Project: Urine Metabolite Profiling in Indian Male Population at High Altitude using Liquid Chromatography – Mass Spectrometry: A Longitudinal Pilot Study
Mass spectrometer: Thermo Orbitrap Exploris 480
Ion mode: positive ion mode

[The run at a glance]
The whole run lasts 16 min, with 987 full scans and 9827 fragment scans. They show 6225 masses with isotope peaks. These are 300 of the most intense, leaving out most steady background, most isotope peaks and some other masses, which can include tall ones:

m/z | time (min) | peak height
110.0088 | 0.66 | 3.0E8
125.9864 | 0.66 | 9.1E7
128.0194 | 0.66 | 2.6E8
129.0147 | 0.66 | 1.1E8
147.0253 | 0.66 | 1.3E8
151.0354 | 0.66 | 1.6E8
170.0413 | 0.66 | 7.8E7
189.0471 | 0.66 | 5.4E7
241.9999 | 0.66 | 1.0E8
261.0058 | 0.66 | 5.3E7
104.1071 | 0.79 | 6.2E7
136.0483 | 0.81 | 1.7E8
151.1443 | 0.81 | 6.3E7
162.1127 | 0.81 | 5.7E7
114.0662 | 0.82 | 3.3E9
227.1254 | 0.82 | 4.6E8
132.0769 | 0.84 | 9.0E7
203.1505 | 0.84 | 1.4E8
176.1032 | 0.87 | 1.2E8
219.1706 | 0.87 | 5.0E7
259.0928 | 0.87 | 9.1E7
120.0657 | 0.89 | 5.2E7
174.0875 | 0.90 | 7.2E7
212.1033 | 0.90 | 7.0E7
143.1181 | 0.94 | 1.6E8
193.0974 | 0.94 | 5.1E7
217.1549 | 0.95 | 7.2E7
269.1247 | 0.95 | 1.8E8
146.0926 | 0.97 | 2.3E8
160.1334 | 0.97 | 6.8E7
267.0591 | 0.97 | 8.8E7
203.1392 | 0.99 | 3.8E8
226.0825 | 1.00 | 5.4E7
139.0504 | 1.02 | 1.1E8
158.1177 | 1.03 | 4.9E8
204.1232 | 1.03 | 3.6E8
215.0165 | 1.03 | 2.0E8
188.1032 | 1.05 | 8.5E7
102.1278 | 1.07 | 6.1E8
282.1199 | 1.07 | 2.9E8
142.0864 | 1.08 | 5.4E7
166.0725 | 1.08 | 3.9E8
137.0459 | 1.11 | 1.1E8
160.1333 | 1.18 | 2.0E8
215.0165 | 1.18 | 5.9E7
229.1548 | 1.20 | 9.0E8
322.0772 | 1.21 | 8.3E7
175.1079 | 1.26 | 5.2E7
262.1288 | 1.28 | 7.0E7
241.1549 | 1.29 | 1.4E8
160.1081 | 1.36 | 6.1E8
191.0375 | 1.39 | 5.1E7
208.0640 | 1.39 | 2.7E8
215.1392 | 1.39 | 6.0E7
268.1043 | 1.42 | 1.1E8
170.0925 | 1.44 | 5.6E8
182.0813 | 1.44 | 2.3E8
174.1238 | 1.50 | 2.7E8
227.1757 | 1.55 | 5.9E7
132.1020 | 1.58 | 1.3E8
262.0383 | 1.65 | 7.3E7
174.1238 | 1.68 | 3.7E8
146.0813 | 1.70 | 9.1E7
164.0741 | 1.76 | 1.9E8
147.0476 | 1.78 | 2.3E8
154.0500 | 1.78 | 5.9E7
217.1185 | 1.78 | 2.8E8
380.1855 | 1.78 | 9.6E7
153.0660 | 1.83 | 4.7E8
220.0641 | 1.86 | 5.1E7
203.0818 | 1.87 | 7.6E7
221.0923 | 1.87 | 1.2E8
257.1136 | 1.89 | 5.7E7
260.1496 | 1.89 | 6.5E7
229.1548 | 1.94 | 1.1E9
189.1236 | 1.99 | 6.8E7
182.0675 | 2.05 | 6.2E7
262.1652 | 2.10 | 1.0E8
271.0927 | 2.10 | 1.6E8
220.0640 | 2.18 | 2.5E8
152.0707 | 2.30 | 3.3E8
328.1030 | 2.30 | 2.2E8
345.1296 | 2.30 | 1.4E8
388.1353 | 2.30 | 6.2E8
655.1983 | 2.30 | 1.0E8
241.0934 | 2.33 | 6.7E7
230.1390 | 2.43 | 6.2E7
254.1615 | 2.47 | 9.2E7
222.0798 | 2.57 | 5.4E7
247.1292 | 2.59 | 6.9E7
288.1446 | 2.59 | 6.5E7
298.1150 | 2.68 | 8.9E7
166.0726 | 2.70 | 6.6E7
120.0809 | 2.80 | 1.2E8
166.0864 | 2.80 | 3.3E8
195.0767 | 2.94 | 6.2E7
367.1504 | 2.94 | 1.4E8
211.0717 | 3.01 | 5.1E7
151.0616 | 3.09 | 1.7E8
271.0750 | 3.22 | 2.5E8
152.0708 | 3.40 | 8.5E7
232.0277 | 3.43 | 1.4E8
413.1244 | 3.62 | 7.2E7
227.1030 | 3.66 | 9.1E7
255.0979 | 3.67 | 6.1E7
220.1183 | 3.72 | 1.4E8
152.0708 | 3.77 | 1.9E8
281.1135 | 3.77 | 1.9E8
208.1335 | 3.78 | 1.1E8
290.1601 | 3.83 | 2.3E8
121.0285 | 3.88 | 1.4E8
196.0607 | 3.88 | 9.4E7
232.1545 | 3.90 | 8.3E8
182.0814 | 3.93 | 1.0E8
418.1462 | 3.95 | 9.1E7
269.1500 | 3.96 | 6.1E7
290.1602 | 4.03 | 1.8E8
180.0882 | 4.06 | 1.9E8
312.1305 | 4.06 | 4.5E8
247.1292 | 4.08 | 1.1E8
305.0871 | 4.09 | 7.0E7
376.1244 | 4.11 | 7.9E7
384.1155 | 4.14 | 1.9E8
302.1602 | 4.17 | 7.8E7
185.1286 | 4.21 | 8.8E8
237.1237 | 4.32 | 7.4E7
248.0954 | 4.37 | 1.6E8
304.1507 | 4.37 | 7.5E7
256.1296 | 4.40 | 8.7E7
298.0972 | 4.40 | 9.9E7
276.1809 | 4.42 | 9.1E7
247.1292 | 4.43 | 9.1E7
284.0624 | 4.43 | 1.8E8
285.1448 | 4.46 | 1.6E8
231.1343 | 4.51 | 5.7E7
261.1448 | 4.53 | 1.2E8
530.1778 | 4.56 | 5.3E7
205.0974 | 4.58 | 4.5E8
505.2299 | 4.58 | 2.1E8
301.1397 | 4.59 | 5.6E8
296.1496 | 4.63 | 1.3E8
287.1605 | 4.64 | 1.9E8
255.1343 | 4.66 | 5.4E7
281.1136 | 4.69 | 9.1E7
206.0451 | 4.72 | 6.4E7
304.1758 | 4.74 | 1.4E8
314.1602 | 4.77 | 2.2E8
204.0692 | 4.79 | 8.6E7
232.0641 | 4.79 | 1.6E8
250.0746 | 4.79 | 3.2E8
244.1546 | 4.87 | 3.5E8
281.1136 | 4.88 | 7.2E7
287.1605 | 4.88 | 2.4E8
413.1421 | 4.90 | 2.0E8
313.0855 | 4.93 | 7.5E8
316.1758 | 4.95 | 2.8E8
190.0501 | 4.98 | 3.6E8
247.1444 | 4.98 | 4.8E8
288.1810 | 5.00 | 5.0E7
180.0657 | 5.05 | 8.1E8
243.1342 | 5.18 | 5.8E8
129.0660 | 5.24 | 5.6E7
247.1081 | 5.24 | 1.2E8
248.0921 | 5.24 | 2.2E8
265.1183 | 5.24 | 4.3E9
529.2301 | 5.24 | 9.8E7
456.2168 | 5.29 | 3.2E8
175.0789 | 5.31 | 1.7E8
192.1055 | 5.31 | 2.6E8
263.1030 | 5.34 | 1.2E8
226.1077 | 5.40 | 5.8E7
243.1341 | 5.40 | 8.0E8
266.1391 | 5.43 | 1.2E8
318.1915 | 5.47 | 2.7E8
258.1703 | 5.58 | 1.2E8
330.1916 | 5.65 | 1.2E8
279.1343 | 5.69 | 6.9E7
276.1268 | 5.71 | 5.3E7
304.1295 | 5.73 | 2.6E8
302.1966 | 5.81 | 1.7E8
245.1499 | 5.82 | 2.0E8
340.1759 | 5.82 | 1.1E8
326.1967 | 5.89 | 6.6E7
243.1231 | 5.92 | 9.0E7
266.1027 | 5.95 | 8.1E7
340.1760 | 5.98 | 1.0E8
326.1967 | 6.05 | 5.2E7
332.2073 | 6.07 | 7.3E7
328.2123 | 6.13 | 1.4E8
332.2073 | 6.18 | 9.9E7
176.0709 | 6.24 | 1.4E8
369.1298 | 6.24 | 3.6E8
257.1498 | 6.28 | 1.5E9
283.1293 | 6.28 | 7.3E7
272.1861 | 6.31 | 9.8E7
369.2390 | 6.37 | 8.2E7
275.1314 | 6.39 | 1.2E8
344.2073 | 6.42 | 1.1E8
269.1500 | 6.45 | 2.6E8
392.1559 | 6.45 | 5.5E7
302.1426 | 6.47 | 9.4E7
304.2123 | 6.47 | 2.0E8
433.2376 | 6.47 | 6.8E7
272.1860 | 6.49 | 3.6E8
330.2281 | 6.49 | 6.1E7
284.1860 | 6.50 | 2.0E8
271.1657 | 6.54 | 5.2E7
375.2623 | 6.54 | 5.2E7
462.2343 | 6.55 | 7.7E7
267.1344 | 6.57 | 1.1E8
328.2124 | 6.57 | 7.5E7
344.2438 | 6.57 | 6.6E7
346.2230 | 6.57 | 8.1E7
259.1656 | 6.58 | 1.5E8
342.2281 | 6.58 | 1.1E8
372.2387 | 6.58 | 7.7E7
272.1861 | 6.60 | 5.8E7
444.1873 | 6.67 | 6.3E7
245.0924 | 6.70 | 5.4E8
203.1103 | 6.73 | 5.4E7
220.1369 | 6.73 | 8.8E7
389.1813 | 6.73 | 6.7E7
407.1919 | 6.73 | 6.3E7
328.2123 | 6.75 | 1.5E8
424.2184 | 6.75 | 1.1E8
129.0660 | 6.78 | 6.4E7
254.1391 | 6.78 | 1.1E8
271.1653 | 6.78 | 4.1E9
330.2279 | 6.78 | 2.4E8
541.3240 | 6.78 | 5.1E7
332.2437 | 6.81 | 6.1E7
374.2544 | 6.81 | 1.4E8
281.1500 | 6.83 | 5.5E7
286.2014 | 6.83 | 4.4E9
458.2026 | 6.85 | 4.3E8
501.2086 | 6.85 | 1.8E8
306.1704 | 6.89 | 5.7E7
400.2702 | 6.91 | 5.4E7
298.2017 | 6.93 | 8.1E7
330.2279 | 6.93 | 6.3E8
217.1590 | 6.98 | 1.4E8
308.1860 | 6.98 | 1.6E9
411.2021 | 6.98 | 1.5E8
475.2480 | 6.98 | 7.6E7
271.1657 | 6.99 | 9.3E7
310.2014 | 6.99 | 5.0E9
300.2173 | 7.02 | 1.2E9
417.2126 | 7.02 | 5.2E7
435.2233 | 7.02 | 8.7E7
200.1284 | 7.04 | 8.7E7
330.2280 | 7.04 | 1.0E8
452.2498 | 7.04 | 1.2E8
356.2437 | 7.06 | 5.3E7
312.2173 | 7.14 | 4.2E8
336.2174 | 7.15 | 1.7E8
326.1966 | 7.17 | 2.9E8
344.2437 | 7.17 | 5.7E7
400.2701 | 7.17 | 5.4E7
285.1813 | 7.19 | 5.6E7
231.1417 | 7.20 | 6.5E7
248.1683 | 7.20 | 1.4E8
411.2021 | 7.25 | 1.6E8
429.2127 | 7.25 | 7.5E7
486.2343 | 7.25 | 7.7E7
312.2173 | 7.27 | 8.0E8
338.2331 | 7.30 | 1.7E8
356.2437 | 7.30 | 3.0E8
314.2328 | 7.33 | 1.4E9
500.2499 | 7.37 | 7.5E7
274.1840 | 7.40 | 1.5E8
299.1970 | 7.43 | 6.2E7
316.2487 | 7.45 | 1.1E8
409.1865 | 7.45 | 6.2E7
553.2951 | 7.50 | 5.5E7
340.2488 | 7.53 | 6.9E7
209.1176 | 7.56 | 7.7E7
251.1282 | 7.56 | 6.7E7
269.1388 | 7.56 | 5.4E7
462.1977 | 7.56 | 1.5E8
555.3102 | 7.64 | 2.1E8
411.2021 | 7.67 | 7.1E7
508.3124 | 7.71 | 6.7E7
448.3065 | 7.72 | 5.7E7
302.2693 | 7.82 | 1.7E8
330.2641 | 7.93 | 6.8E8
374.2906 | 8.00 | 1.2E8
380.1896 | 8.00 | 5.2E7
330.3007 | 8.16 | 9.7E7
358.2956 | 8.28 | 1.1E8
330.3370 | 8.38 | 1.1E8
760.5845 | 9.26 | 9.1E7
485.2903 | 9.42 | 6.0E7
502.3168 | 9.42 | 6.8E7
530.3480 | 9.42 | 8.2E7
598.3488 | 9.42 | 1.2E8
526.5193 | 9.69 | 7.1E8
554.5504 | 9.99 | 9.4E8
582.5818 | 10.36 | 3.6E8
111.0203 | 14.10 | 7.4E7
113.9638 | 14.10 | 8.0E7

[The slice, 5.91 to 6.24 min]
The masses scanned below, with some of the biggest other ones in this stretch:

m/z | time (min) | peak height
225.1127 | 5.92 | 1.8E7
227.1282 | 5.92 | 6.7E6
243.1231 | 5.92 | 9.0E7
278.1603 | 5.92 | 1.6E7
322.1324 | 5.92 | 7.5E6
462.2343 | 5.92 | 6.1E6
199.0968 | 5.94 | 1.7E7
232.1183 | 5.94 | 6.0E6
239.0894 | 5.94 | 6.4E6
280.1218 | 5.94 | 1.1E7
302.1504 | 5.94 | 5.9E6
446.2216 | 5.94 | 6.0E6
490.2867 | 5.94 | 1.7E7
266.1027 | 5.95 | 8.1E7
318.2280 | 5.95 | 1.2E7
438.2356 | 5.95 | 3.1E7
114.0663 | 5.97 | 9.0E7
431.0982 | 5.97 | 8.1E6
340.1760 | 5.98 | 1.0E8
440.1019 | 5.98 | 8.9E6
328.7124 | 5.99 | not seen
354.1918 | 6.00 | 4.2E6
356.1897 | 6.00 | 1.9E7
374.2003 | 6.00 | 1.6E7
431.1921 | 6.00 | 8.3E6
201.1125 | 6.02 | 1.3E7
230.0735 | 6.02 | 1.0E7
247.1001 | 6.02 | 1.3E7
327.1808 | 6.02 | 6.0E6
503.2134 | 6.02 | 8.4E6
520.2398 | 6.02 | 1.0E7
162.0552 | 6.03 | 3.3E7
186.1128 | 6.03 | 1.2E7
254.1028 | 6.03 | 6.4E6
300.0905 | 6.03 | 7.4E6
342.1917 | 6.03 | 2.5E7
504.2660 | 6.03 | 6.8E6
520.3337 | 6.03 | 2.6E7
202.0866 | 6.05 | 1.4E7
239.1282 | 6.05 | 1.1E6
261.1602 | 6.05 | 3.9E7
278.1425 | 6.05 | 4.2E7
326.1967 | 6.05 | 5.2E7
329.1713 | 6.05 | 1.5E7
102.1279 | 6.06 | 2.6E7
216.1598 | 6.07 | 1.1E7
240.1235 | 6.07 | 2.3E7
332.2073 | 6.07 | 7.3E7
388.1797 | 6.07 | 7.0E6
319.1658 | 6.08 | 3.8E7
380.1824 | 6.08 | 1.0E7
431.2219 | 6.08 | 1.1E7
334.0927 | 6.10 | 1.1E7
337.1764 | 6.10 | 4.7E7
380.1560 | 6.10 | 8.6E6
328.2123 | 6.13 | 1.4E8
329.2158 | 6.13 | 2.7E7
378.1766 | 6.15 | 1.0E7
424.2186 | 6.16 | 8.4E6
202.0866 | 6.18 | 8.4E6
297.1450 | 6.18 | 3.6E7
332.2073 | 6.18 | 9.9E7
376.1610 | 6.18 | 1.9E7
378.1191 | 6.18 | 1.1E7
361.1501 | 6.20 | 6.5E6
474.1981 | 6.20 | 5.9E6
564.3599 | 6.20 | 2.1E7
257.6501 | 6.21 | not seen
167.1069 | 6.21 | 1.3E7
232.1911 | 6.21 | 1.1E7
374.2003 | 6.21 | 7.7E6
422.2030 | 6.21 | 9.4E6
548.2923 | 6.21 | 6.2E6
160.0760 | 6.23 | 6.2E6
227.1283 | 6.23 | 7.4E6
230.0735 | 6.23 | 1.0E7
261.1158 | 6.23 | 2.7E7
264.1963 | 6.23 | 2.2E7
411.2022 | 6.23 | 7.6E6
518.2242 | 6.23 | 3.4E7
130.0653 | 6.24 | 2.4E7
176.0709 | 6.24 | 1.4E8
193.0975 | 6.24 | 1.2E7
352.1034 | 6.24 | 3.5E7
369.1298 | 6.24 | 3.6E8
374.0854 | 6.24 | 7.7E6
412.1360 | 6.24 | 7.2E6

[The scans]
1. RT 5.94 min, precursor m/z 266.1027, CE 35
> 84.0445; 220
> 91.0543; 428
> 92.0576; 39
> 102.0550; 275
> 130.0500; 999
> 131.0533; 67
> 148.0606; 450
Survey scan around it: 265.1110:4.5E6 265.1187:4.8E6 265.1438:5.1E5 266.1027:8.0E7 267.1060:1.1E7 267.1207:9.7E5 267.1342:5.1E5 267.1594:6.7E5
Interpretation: Putatively N-Phenylacetylglutamic acid (C13H15NO5, [M+H]+): OC(=O)CCC(NC(=O)Cc1ccccc1)C(=O)O.
Assigned peaks:
  84.0445: C4H6NO+ (loss of C9H10O4)
  91.0543: C7H7+ benzyl/tropylium
  102.0550: C4H8NO2+ (loss of C9H8O3)
  130.0500: C5H8NO3+ (loss of C8H8O2)
  148.0606: C5H10NO4+ (loss of C8H6O)

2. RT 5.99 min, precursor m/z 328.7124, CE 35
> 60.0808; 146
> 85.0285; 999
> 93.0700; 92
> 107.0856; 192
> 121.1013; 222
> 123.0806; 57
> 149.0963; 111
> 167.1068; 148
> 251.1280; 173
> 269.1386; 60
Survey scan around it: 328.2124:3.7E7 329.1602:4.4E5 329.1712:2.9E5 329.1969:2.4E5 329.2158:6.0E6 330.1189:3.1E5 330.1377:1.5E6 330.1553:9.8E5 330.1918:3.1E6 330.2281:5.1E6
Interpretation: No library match. No confident formula. Small ions: 123.0806 C8H11O+, 121.1013 C9H13+, 107.0856 C8H11+, 93.0700 C7H9+, 85.0285 C4H5O2+, 60.0808 C3H10N+.

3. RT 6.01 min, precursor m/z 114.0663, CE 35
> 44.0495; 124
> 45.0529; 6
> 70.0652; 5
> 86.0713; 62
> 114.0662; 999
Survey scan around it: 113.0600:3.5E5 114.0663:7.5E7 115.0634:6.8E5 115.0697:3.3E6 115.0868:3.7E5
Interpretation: Likely formula C4H7N3O ([M+H]+, ion C4H8N3O+). (p = 0.89).
Assigned peaks:
  44.0495: C2H6N+ (loss of C2H2N2O)
  86.0713: C3H8N3+ (loss of CO)
  114.0662: precursor
Chance of each structure for C4H7N3O [M+H]+:
  Creatinine, Cn1cc(O)nc1N (14%)
  not listed (86%)

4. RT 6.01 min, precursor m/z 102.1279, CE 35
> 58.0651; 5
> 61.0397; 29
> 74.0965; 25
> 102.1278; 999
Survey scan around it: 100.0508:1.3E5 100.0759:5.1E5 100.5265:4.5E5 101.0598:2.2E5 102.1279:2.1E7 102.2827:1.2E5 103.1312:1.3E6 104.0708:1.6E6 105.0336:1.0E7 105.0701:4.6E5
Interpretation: Likely formula C6H15N ([M+H]+, ion C6H16N+). (p = 0.78).
Assigned peaks:
  58.0651: C3H8N+ (loss of C3H8)
  74.0965: C4H12N+ (loss of C2H4)
  102.1278: precursor
Chance of each structure for C6H15N [M+H]+:
  Triethylamine, CCN(CC)CC (45%)
  hexylamine, CCCCCCN (14%)
  not listed (41%)

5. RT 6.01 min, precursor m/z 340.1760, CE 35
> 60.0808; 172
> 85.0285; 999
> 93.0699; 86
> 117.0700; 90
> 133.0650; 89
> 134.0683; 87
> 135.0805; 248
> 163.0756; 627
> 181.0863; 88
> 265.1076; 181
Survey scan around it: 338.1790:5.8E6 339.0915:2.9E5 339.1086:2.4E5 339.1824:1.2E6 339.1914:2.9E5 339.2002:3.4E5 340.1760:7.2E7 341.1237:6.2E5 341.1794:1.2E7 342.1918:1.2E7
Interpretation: Tentatively the lipid CAR 10:4;O2 (C17H25NO6, [M+H]+). (p = 0.52).
Assigned peaks:
  60.0808: C3H10N+
  85.0285: C4H5O2+
  93.0699: C7H9+
  117.0700: C9H9+
  133.0650: C9H9O+
  135.0805: C9H11O+
  163.0756: C10H11O2+ (loss of C7H15NO4)
  181.0863: C10H13O3+ (loss of C7H13NO3)
  265.1076: C14H17O5+ (loss of C3H9NO)

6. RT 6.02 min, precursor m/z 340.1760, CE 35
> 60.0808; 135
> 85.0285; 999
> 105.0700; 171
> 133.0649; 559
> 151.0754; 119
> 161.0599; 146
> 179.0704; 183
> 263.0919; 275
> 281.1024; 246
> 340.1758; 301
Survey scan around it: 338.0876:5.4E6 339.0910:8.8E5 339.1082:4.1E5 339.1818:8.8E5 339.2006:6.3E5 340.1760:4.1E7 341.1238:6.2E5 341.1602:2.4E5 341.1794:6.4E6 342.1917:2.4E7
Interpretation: Tentatively the lipid CAR 10:4;O2 (C17H25NO6, [M+H]+). (p = 0.53).
Assigned peaks:
  60.0808: C3H10N+
  85.0285: C4H5O2+
  105.0700: C8H9+
  133.0649: C9H9O+
  151.0754: C9H11O2+ (loss of C8H15NO4)
  161.0599: C10H9O2+ (loss of C7H17NO4)
  179.0704: C10H11O3+ (loss of C7H15NO3)
  263.0919: C14H15O5+
  281.1024: C14H17O6+ (loss of C3H9N)
  340.1758: precursor

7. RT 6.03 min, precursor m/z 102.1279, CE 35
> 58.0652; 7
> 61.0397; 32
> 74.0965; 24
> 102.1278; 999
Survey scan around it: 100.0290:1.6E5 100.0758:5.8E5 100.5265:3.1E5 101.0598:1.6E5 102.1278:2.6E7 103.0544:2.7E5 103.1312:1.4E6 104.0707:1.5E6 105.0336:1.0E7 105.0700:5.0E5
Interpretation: Likely formula C6H15N ([M+H]+, ion C6H16N+).

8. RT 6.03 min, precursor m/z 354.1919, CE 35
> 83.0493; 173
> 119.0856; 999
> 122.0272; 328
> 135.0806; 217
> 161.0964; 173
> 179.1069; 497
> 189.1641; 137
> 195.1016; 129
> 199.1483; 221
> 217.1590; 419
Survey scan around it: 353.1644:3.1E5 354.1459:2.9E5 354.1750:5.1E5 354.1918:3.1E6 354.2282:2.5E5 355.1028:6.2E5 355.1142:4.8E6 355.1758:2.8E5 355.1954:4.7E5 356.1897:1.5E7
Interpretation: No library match. No confident formula. Small ions: 135.0806 C9H11O+, 119.0856 C9H11+, 83.0493 C5H7O+.

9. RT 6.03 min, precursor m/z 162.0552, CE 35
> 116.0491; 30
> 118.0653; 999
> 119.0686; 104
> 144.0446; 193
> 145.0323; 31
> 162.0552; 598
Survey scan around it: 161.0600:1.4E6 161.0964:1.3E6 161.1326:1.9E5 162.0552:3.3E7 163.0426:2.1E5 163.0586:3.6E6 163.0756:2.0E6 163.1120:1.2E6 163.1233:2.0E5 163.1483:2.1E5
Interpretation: Level 2: Indole-3-carboxylic acid | C9H7NO2 | [M+H]+ | O=C(O)c1c[nH]c2ccccc12.
Assigned peaks:
  116.0491: C8H6N+ (loss of CH2O2)
  118.0653: C8H8N+ (loss of CO2)
  144.0446: C9H6NO+ (loss of H2O)
  162.0552: precursor

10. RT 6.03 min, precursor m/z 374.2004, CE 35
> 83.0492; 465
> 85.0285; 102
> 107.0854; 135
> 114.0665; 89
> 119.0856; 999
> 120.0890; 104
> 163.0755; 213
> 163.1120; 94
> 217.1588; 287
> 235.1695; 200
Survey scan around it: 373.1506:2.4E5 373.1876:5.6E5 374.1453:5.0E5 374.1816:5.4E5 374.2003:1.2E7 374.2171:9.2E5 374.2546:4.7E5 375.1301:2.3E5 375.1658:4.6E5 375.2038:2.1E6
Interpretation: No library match. Tentative formulas, best first: C18H32NO5S+, score 0.49. Small ions: 163.1120 C11H15O+, 119.0856 C9H11+, 114.0665 C4H8N3O+, 107.0854 C8H11+, 85.0285 C4H5O2+, 83.0492 C5H7O+.

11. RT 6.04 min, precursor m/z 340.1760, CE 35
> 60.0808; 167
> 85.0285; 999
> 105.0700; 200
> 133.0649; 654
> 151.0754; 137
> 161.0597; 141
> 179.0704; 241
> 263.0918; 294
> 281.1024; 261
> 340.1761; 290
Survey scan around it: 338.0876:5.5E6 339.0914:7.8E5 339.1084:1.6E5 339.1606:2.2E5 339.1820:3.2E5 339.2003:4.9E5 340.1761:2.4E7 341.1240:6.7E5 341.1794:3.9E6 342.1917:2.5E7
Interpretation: Tentatively the lipid CAR 10:4;O2 (C17H25NO6, [M+H]+). (p = 0.53).
Assigned peaks:
  60.0808: C3H10N+
  85.0285: C4H5O2+
  105.0700: C8H9+
  133.0649: C9H9O+
  151.0754: C9H11O2+ (loss of C8H15NO4)
  161.0597: C10H9O2+ (loss of C7H17NO4)
  179.0704: C10H11O3+ (loss of C7H15NO3)
  263.0918: C14H15O5+
  281.1024: C14H17O6+ (loss of C3H9N)
  340.1761: precursor

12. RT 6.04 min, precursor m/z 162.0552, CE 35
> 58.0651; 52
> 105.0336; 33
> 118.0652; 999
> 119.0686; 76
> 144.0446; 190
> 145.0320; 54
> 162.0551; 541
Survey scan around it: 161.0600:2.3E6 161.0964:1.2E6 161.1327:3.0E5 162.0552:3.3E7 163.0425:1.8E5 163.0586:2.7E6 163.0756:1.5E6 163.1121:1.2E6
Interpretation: [M+H]+ of C9H7NO2; probably Indole-3-carboxylic acid, O=C(O)c1c[nH]c2ccccc12 or a near isomer. (p = 0.75). Class: Indoles and derivatives.
Assigned peaks:
  118.0652: C8H8N+ (loss of CO2)
  144.0446: C9H6NO+ (loss of H2O)
  162.0551: precursor

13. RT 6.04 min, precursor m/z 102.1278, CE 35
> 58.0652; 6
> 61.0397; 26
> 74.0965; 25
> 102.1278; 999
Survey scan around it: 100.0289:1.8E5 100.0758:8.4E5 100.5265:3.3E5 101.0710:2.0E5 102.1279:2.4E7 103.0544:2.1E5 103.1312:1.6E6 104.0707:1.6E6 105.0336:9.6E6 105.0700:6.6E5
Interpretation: Likely formula C6H15N ([M+H]+, ion C6H16N+). (p = 0.82).
Assigned peaks:
  58.0652: C3H8N+ (loss of C3H8)
  74.0965: C4H12N+ (loss of C2H4)
  102.1278: precursor
Chance of each structure for C6H15N [M+H]+:
  Triethylamine, CCN(CC)CC (41%)
  hexylamine, CCCCCCN (14%)
  not listed (45%)

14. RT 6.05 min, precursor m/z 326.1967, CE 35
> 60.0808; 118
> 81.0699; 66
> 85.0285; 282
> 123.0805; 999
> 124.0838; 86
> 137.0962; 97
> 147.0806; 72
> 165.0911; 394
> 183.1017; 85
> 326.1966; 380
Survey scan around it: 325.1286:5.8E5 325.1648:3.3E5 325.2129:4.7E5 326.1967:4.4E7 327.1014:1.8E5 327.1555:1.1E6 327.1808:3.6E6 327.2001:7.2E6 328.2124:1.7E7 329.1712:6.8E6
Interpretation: Tentatively the lipid CAR 10:3;O (C17H27NO5, [M+H]+). (p = 0.56).
Assigned peaks:
  60.0808: C3H10N+
  81.0699: C6H9+
  85.0285: C4H5O2+
  123.0805: C8H11O+
  137.0962: C9H13O+ (loss of C8H15NO4)
  147.0806: C10H11O+ (loss of C7H17NO4)
  165.0911: C10H13O2+ (loss of C7H15NO3)
  183.1017: C10H15O3+ (loss of C7H13NO2)
  326.1966: precursor

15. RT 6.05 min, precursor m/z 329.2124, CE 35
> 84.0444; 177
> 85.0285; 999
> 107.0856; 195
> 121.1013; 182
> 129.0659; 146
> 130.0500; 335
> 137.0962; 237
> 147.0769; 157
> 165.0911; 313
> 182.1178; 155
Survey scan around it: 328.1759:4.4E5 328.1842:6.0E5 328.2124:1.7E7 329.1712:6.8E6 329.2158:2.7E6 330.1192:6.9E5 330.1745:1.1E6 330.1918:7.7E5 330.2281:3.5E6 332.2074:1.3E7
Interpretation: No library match. No confident formula. Small ions: 165.0911 C10H13O2+, 137.0962 C9H13O+, 129.0659 C5H9N2O2+, 121.1013 C9H13+, 107.0856 C8H11+, 85.0285 C4H5O2+, 84.0444 C4H6NO+.

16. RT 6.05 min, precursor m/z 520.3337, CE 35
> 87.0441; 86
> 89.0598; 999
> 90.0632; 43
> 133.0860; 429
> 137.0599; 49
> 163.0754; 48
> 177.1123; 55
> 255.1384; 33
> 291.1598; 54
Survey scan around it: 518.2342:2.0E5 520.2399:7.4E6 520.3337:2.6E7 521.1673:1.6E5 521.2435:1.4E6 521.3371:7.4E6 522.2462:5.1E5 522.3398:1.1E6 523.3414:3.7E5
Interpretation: Neutral formula C22H46O12 ([M+NH4]+); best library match undecaethylene glycol, SMILES C(COCCOCCOCCOCCOCCOCCOCCOCCO)OCCOCCO.
Assigned peaks:
  87.0441: C4H7O2+
  89.0598: C4H9O2+
  133.0860: C6H13O3+
  177.1123: C8H17O4+

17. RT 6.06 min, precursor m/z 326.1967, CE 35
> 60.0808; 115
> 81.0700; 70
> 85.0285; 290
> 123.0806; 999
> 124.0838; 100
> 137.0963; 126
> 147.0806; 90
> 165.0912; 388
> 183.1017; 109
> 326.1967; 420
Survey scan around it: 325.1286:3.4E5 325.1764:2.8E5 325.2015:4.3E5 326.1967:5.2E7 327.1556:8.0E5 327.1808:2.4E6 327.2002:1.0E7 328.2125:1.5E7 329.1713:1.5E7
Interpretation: Tentatively the lipid CAR 10:3;O (C17H27NO5, [M+H]+). (p = 0.56).
Assigned peaks:
  60.0808: C3H10N+
  81.0700: C6H9+
  85.0285: C4H5O2+
  123.0806: C8H11O+
  137.0963: C9H13O+ (loss of C8H15NO4)
  147.0806: C10H11O+ (loss of C7H17NO4)
  165.0912: C10H13O2+ (loss of C7H15NO3)
  183.1017: C10H15O3+ (loss of C7H13NO2)
  326.1967: precursor

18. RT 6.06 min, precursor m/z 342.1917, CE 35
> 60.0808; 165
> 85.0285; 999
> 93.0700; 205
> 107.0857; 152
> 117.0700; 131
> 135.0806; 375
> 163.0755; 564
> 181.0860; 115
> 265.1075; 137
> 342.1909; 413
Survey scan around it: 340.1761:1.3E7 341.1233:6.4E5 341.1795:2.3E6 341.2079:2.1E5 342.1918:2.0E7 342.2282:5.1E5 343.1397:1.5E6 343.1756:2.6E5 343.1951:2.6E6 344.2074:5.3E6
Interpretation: CAR 10:3;O2, C17H27NO6, [M+H]+; acylcarnitine by its class-specific fragments.
Assigned peaks:
  60.0808: C3H10N+
  85.0285: C4H5O2+
  93.0700: C7H9+
  107.0857: C8H11+
  117.0700: C9H9+
  135.0806: C9H11O+
  163.0755: C10H11O2+ (loss of C7H17NO4)
  181.0860: C10H13O3+ (loss of C7H15NO3)
  265.1075: C14H17O5+
  342.1909: precursor

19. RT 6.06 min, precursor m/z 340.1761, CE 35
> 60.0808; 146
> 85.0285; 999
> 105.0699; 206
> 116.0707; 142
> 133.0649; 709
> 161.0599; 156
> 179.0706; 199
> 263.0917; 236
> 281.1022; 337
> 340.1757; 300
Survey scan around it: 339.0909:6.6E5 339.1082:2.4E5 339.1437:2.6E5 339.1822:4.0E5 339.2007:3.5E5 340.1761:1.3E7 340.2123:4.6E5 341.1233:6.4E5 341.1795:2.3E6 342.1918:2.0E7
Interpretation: Tentatively the lipid CAR 10:4;O2 (C17H25NO6, [M+H]+). (p = 0.52).
Assigned peaks:
  60.0808: C3H10N+
  85.0285: C4H5O2+
  105.0699: C8H9+
  116.0707: C5H10NO2+
  133.0649: C9H9O+
  161.0599: C10H9O2+ (loss of C7H17NO4)
  179.0706: C10H11O3+ (loss of C7H15NO3)
  263.0917: C14H15O5+
  281.1022: C14H17O6+ (loss of C3H9N)
  340.1757: precursor

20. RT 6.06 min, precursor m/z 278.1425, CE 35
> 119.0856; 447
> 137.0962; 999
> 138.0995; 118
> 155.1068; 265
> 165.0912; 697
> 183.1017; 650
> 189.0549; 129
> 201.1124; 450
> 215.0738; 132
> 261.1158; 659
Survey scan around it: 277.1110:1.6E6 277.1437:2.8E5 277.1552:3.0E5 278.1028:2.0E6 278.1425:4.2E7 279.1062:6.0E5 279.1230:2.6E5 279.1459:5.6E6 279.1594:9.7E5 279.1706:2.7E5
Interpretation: Composition C12H24NO4S+; not identified further. (p = 0.99).
Assigned peaks:
  119.0856: C9H11+
  137.0962: C9H13O+
  155.1068: C9H15O2+ (loss of C3H9NO2S)
  165.0912: C10H13O2+
  183.1017: C10H15O3+
  201.1124: C10H17O4+ (loss of C2H7NS)
  215.0738: C10H15O3S+
  261.1158: C12H21O4S+ (loss of NH3)

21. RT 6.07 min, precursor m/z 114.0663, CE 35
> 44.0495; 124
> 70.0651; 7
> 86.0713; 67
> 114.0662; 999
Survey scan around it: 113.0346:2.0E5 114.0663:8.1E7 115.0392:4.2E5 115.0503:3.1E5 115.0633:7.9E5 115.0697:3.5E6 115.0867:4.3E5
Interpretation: Likely formula C4H7N3O ([M+H]+, ion C4H8N3O+). (p = 0.84).
Assigned peaks:
  44.0495: C2H6N+ (loss of C2H2N2O)
  86.0713: C3H8N3+ (loss of CO)
  114.0662: precursor
Chance of each structure for C4H7N3O [M+H]+:
  Creatinine, CN1CC(=O)NC1=N (36%)
  not listed (64%)

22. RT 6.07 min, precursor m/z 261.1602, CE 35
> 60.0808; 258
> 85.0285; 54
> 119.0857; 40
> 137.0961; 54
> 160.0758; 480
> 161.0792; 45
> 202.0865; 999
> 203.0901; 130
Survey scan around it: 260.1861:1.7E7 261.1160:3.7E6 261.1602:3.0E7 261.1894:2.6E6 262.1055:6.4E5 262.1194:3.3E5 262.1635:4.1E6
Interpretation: Composition C15H21N2O2+; not identified further. (p = 1.00).
Assigned peaks:
  60.0808: C3H10N+
  85.0285: C4H5O2+ (loss of C11H16N2)
  119.0857: C9H11+ (loss of C6H10N2O2)
  137.0961: C9H13O+ (loss of C6H8N2O)
  160.0758: C10H10NO+ (loss of C5H11NO)
  202.0865: C12H12NO2+ (loss of C3H9N)

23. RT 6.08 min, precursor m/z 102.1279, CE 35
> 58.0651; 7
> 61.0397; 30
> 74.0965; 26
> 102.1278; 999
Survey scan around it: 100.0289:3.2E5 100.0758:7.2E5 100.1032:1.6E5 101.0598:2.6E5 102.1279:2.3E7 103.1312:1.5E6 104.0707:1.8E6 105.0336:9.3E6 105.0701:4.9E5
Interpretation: Likely formula C6H15N ([M+H]+, ion C6H16N+). (p = 0.78).
Assigned peaks:
  58.0651: C3H8N+ (loss of C3H8)
  74.0965: C4H12N+ (loss of C2H4)
  102.1278: precursor
Chance of each structure for C6H15N [M+H]+:
  Triethylamine, CCN(CC)CC (41%)
  hexylamine, CCCCCCN (13%)
  not listed (46%)

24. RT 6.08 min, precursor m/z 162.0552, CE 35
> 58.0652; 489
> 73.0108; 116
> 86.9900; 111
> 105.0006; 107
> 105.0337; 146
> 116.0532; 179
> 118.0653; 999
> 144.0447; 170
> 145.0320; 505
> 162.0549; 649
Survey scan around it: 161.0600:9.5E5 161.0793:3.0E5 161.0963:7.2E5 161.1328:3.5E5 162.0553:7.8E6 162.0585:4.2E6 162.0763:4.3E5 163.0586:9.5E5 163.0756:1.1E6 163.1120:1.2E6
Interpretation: Likely formula C9H7NO2 ([M+H]+, ion C9H8NO2+).

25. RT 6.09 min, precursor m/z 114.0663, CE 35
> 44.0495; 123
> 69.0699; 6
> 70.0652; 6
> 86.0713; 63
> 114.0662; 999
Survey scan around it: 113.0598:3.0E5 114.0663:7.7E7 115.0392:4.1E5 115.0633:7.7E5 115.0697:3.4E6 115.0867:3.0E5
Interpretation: Likely formula C4H7N3O ([M+H]+, ion C4H8N3O+). (p = 0.88).
Assigned peaks:
  44.0495: C2H6N+ (loss of C2H2N2O)
  86.0713: C3H8N3+ (loss of CO)
  114.0662: precursor
Chance of each structure for C4H7N3O [M+H]+:
  Creatinine, Cn1cc(O)nc1N (21%)
  not listed (79%)

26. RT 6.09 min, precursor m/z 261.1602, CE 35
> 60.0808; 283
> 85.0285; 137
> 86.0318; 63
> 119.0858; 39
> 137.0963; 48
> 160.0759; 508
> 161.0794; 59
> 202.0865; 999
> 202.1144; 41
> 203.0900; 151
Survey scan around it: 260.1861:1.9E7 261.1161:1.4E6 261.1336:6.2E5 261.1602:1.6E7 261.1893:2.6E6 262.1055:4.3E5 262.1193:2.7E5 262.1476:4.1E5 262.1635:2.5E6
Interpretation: [M]+ of C15H21N2O2, probably COC(=O)C(Cc1c[nH]c2ccccc12)[N+](C)(C)C. (p = 0.71).
Assigned peaks:
  60.0808: C3H10N+ protonated trimethylamine
  85.0285: C4H5O2+ (loss of C11H16N2)
  137.0963: C9H13O+ (loss of C6H8N2O)
  160.0759: C10H10NO+ (loss of C5H11NO)
  202.0865: C12H12NO2+ (loss of C3H9N)
Chance of each structure for C15H21N2O2 [M]+:
  COC(=O)C(Cc1c[nH]c2ccccc12)[N+](C)(C)C (71%)
  not listed (29%)

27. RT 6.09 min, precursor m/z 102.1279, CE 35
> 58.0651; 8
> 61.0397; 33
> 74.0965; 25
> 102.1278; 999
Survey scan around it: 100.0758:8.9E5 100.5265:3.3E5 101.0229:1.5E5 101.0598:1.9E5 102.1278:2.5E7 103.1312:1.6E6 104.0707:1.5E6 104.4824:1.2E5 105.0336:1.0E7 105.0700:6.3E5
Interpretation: Likely formula C6H15N ([M+H]+, ion C6H16N+). (p = 0.78).
Assigned peaks:
  58.0651: C3H8N+ (loss of C3H8)
  74.0965: C4H12N+ (loss of C2H4)
  102.1278: precursor
Chance of each structure for C6H15N [M+H]+:
  Triethylamine, CCN(CC)CC (41%)
  hexylamine, CCCCCCN (13%)
  1,3-Dimethylbutylamine, CC(C)CC(C)N (4%)
  not listed (42%)

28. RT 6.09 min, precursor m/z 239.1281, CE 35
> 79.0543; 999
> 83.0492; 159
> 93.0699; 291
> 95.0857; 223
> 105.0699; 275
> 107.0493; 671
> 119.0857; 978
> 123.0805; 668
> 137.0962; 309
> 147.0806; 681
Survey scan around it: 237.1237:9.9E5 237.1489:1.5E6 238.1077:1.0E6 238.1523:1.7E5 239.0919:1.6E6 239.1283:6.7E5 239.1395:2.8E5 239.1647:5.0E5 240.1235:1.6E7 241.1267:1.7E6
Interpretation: Likely formula C13H18O4 ([M+H]+, ion C13H19O4+). (p = 0.85) The spectrum may be mixed.
Assigned peaks:
  79.0543: C6H7+ (loss of C7H12O4)
  83.0492: C5H7O+ (loss of C8H12O3)
  93.0699: C7H9+ (loss of C6H10O4)
  95.0857: C7H11+ (loss of C6H8O4)
  105.0699: C8H9+ (loss of C5H10O4)
  107.0493: C7H7O+ (loss of C6H12O3)
  119.0857: C9H11+ (loss of C4H8O4)
  123.0805: C8H11O+ (loss of C5H8O3)
  137.0962: C9H13O+ (loss of C4H6O3)
  147.0806: C10H11O+ (loss of C3H8O3)

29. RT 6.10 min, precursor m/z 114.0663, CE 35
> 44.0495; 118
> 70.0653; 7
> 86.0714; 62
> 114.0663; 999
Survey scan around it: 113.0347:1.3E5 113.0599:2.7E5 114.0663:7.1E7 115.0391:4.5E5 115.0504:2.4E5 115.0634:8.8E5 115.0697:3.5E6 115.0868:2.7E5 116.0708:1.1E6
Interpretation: Likely formula C4H7N3O ([M+H]+, ion C4H8N3O+). (p = 0.78).
Assigned peaks:
  44.0495: C2H6N+ (loss of C2H2N2O)
  86.0714: C3H8N3+ (loss of CO)
  114.0663: precursor
Chance of each structure for C4H7N3O [M+H]+:
  Creatinine, CN1CC(=O)NC1=N (36%)
  not listed (64%)

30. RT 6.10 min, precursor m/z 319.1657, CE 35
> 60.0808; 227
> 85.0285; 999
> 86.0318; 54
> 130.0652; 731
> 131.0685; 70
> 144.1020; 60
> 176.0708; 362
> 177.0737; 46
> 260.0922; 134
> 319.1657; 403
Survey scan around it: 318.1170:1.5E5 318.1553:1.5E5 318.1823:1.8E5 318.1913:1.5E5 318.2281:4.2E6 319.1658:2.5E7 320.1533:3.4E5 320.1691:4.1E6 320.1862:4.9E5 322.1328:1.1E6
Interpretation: [M+H]+ of C17H22N2O4, probably C[N+](C)(C)CC(CC(=O)[O-])OC(=O)Cc1c[nH]c2ccccc12. (p = 0.72).
Assigned peaks:
  60.0808: C3H10N+ protonated trimethylamine
  85.0285: C4H5O2+ acylcarnitine marker
  130.0652: C9H8N+ indolylmethyl (quinolinium)
  144.1020: C7H14NO2+ (loss of C10H9NO2)
  176.0708: C10H10NO2+ (loss of C7H13NO2)
  260.0922: C14H14NO4+ (loss of C3H9N)
  319.1657: precursor
Chance of each structure for C17H22N2O4 [M+H]+:
  C[N+](C)(C)CC(CC(=O)[O-])OC(=O)Cc1c[nH]c2ccccc12 (72%)
  not listed (28%)

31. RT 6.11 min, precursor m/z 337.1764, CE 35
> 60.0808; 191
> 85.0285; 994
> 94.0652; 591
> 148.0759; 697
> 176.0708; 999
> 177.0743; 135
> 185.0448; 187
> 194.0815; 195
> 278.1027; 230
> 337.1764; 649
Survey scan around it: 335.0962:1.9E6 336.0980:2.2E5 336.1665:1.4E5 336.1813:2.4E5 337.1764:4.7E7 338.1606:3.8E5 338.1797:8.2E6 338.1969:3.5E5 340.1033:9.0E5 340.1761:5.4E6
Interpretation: Likely formula C17H24N2O5 ([M+H]+, ion C17H25N2O5+). (p = 0.90).
Assigned peaks:
  60.0808: C3H10N+
  85.0285: C4H5O2+
  94.0652: C6H8N+
  148.0759: C9H10NO+ (loss of C8H15NO4)
  176.0708: C10H10NO2+ (loss of C7H15NO3)
  185.0448: C8H9O5+ (loss of C9H16N2)
  194.0815: C10H12NO3+ (loss of C7H13NO2)
  278.1027: C14H16NO5+ (loss of C3H9N)
  337.1764: precursor
Chance of each structure for C17H24N2O5 [M+H]+:
  C[N+](C)(C)CC(CC(=O)[O-])OC(=O)CCC(=O)Nc1ccccc1 (in silico) (22%)
  not listed (78%)

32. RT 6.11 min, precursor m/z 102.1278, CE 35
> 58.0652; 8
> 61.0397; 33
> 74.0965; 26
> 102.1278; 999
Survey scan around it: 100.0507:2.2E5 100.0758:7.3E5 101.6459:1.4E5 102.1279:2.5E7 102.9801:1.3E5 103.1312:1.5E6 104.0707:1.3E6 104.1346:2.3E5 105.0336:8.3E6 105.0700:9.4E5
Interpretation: Likely formula C6H15N ([M+H]+, ion C6H16N+). (p = 0.78).
Assigned peaks:
  58.0652: C3H8N+ (loss of C3H8)
  74.0965: C4H12N+ (loss of C2H4)
  102.1278: precursor
Chance of each structure for C6H15N [M+H]+:
  Triethylamine, CCN(CC)CC (41%)
  hexylamine, CCCCCCN (14%)
  1,3-Dimethylbutylamine, CC(C)CC(C)N (4%)
  not listed (41%)

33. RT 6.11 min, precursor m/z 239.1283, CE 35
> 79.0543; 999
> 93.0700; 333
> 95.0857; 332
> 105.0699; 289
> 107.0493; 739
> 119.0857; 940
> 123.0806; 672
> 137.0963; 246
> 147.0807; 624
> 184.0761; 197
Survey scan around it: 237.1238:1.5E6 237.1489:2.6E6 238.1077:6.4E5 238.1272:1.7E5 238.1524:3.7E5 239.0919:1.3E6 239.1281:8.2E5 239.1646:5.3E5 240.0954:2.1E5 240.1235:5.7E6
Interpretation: Likely formula C13H18O4 ([M+H]+, ion C13H19O4+). (p = 0.84) The spectrum may be mixed.
Assigned peaks:
  79.0543: C6H7+ (loss of C7H12O4)
  93.0700: C7H9+ (loss of C6H10O4)
  95.0857: C7H11+ (loss of C6H8O4)
  105.0699: C8H9+ (loss of C5H10O4)
  107.0493: C7H7O+ (loss of C6H12O3)
  119.0857: C9H11+ (loss of C4H8O4)
  123.0806: C8H11O+ (loss of C5H8O3)
  137.0963: C9H13O+ (loss of C4H6O3)
  147.0807: C10H11O+ (loss of C3H8O3)

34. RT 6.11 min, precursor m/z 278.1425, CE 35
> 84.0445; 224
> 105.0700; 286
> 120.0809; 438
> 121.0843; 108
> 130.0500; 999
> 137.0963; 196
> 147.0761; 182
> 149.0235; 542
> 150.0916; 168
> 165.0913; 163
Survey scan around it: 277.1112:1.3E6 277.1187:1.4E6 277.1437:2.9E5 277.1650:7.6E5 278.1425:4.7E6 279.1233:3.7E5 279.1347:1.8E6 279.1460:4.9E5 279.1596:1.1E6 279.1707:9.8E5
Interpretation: Composition C12H24NO4S+; not identified further. A better scan would help confirm this. (p = 0.97).
Assigned peaks:
  105.0700: C8H9+
  137.0963: C9H13O+
  150.0916: C9H12NO+
  165.0913: C10H13O2+

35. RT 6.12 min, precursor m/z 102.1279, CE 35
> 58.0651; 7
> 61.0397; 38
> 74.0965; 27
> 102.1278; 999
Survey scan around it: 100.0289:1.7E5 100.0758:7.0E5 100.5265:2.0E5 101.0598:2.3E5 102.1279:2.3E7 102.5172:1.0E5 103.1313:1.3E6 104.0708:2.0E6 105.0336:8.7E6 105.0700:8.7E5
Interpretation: Likely formula C6H15N ([M+H]+, ion C6H16N+).

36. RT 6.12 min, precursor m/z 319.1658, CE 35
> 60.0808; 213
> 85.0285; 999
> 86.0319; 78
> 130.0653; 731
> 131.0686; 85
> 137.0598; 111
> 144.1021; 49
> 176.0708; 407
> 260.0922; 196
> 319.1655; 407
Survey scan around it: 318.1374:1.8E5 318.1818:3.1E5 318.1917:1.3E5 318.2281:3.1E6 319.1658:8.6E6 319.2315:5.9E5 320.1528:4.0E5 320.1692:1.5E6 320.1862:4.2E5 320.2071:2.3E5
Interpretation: Comes out with scan 31, and together they fit one molecule, C17H24N2O5, as [M+H]+ there and [M+H-H2O]+ here. Without that clue: [M+H]+ of C17H22N2O4, probably C[N+](C)(C)CC(CC(=O)[O-])OC(=O)Cc1c[nH]c2ccccc12. (p = 0.71).
Assigned peaks:
  60.0808: C3H10N+ protonated trimethylamine
  85.0285: C4H5O2+ acylcarnitine marker
  130.0653: C9H8N+ indolylmethyl (quinolinium)
  137.0598: C8H9O2+ (loss of C9H14N2O2)
  144.1021: C7H14NO2+ (loss of C10H9NO2)
  176.0708: C10H10NO2+ (loss of C7H13NO2)
  260.0922: C14H14NO4+ (loss of C3H9N)
  319.1655: precursor
Chance of each structure for C17H22N2O4 [M+H]+:
  C[N+](C)(C)CC(CC(=O)[O-])OC(=O)Cc1c[nH]c2ccccc12 (71%)
  not listed (29%)

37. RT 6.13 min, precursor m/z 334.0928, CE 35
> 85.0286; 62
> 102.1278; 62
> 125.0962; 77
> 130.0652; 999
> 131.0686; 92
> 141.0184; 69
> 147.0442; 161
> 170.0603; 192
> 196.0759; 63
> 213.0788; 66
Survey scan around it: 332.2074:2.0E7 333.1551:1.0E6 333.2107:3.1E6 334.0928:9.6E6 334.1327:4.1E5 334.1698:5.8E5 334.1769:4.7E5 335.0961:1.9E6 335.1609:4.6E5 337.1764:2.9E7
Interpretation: Tentative composition C16H16NO7+. (p = 0.63).
Assigned peaks:
  85.0286: C4H5O2+
  130.0652: C9H8N+
  141.0184: C6H5O4+ (loss of C10H11NO3)
  147.0442: C9H7O2+ (loss of C7H9NO5)
  170.0603: C11H8NO+ (loss of C5H8O6)
  196.0759: C13H10NO+ (loss of C3H6O6)

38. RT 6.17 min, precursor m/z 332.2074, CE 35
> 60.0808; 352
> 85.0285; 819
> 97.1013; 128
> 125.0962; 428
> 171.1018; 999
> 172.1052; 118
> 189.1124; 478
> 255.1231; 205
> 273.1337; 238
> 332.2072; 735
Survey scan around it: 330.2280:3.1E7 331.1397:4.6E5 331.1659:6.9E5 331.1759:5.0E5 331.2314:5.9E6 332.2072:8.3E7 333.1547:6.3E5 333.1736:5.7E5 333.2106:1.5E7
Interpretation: [M+H]+ of CAR 9:1;O2, C16H29NO6 (rule-based lipid annotation).
Assigned peaks:
  60.0808: C3H10N+
  85.0285: C4H5O2+
  97.1013: C7H13+
  125.0962: C8H13O+
  171.1018: C9H15O3+ (loss of C7H15NO3)
  189.1124: C9H17O4+ (loss of C7H13NO2)
  255.1231: C13H19O5+
  273.1337: C13H21O6+ (loss of C3H9N)
  332.2072: precursor

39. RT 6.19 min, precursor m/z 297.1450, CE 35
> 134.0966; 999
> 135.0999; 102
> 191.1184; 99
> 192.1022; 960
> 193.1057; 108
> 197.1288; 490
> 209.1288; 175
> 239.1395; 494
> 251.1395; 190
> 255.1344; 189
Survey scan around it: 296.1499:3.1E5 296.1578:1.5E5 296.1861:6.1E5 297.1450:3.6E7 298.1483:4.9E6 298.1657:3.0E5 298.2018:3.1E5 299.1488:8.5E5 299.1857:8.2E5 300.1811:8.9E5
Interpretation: Likely formula C14H20N2O5 ([M+H]+, ion C14H21N2O5+). (p = 0.99).
Assigned peaks:
  134.0966: C9H12N+ (loss of C5H9NO5)
  191.1184: C11H15N2O+ (loss of C3H6O4)
  192.1022: C11H14NO2+ (loss of C3H7NO3)
  197.1288: C10H17N2O2+ (loss of C4H4O3)
  209.1288: C11H17N2O2+ (loss of C3H4O3)
  239.1395: C12H19N2O3+ (loss of C2H2O2)
  251.1395: C13H19N2O3+ (loss of CH2O2)
  255.1344: C12H19N2O4+ (loss of C2H2O)
Chance of each structure for C14H20N2O5 [M+H]+:
  CC(=O)NC(CCCCn1cccc1C(=O)CO)C(=O)O (in silico) (11%)
  CC(=O)NC(CCCCn1c(C=O)ccc1CO)C(=O)O (in silico) (3%)
  not listed (86%)

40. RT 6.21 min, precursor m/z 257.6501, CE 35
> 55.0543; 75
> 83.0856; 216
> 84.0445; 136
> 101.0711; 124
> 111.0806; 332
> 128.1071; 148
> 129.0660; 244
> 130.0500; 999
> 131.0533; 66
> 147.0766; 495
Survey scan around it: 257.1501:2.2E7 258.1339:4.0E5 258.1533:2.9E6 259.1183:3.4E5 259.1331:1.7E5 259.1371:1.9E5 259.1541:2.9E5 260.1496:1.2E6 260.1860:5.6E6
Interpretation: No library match. No confident formula. Small ions: 55.0543 C4H7+.

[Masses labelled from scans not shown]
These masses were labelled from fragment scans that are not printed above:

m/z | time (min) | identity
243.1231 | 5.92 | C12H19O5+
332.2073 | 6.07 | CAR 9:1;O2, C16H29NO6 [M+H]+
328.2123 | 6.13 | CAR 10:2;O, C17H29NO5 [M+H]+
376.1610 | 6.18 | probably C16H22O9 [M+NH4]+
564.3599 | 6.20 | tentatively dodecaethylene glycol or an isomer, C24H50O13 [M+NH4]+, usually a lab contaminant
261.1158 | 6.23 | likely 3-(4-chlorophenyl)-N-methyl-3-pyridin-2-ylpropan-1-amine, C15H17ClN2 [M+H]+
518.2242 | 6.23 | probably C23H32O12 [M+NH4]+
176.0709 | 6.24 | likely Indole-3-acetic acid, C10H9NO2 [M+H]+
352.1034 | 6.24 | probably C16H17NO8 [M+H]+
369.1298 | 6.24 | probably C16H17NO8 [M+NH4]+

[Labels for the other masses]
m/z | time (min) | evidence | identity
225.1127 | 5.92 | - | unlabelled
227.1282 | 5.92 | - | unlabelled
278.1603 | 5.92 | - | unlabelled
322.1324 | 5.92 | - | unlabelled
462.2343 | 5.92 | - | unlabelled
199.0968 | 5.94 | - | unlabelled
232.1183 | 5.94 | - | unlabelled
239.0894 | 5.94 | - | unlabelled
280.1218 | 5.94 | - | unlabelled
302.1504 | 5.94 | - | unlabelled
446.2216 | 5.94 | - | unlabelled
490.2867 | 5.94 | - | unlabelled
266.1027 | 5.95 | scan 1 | putatively N-Phenylacetylglutamic acid, C13H15NO5 [M+H]+
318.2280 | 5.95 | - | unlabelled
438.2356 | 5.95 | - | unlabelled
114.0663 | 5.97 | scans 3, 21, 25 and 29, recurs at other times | probably C4H7N3O [M+H]+ (perhaps background, or a peak's tail)
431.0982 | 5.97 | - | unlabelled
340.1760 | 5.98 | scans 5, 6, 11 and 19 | tentatively CAR 10:4;O2, C17H25NO6 [M+H]+
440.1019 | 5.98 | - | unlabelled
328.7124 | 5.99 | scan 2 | unlabelled
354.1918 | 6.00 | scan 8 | unlabelled
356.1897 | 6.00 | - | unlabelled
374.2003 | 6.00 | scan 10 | unlabelled
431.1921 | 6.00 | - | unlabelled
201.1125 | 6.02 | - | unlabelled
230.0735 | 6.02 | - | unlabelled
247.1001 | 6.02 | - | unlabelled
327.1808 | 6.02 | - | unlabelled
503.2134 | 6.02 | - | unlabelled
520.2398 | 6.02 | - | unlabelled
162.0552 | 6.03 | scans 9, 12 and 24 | putatively Indole-3-carboxylic acid, C9H7NO2 [M+H]+
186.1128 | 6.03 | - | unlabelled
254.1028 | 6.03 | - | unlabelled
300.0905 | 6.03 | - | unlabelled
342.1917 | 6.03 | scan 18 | CAR 10:3;O2, C17H27NO6 [M+H]+
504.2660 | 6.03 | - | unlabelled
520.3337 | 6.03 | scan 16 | putatively undecaethylene glycol, C22H46O12 [M+NH4]+, usually a lab contaminant
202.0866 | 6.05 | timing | probably an in-source fragment of the molecule that gives 261.1602 (likely COC(=O)C(Cc1c[nH]c2ccccc12)[N+](C)(C)C)
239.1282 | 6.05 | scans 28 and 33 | probably C13H18O4 [M+H]+ (the spectrum may be mixed)
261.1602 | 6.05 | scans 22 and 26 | likely COC(=O)C(Cc1c[nH]c2ccccc12)[N+](C)(C)C, C15H21N2O2 [M]+
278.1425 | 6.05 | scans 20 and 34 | C12H24NO4S+
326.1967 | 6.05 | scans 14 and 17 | tentatively CAR 10:3;O, C17H27NO5 [M+H]+
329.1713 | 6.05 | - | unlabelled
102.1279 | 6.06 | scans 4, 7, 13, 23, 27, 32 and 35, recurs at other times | probably C6H15N [M+H]+ (perhaps background, or a peak's tail)
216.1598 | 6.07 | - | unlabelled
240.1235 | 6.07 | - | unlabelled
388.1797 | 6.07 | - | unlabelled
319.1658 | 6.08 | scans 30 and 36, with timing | likely C[N+](C)(C)CC(CC(=O)[O-])OC(=O)Cc1c[nH]c2ccccc12, C17H22N2O4 [M+H]+, though it may just be [M+H-H2O]+ of the molecule that gives 337.1764 (C17H24N2O5)
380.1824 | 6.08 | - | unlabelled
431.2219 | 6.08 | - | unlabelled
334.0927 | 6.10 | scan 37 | tentatively C16H16NO7+
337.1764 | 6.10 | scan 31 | probably C17H24N2O5 [M+H]+
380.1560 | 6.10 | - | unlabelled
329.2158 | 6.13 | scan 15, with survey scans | probably an isotope peak of 328.2123
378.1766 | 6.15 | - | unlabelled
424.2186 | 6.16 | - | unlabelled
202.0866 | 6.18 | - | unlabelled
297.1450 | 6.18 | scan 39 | probably C14H20N2O5 [M+H]+
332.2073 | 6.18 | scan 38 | CAR 9:1;O2, C16H29NO6 [M+H]+
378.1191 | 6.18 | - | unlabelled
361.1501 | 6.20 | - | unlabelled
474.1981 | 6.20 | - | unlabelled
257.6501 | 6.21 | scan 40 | unlabelled
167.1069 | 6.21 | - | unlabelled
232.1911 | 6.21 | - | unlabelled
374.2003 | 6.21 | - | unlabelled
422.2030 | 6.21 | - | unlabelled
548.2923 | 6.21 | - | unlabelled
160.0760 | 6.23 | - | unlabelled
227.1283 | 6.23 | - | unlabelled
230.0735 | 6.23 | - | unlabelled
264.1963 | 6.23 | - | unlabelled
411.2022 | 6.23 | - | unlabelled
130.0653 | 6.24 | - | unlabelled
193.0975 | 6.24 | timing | probably [M+NH4]+ of the molecule that gives 176.0709 (likely Indole-3-acetic acid)
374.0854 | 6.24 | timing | probably [M+Na]+ of the molecule that gives 369.1298 (C16H17NO8)
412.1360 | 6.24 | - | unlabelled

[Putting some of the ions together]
- At 6.05 min, 2 masses probably come from one molecule, likely COC(=O)C(Cc1c[nH]c2ccccc12)[N+](C)(C)C (C15H21N2O2): 261.1602 [M]+ and 202.0866 fragment.
- At 6.24 min, 2 masses probably come from one molecule, likely Indole-3-acetic acid (C10H9NO2): 176.0709 [M+H]+ and 193.0975 [M+NH4]+.
- At 6.24 min, 2 masses probably come from one molecule, C16H17NO8: 369.1298 [M+NH4]+ and 374.0854 [M+Na]+.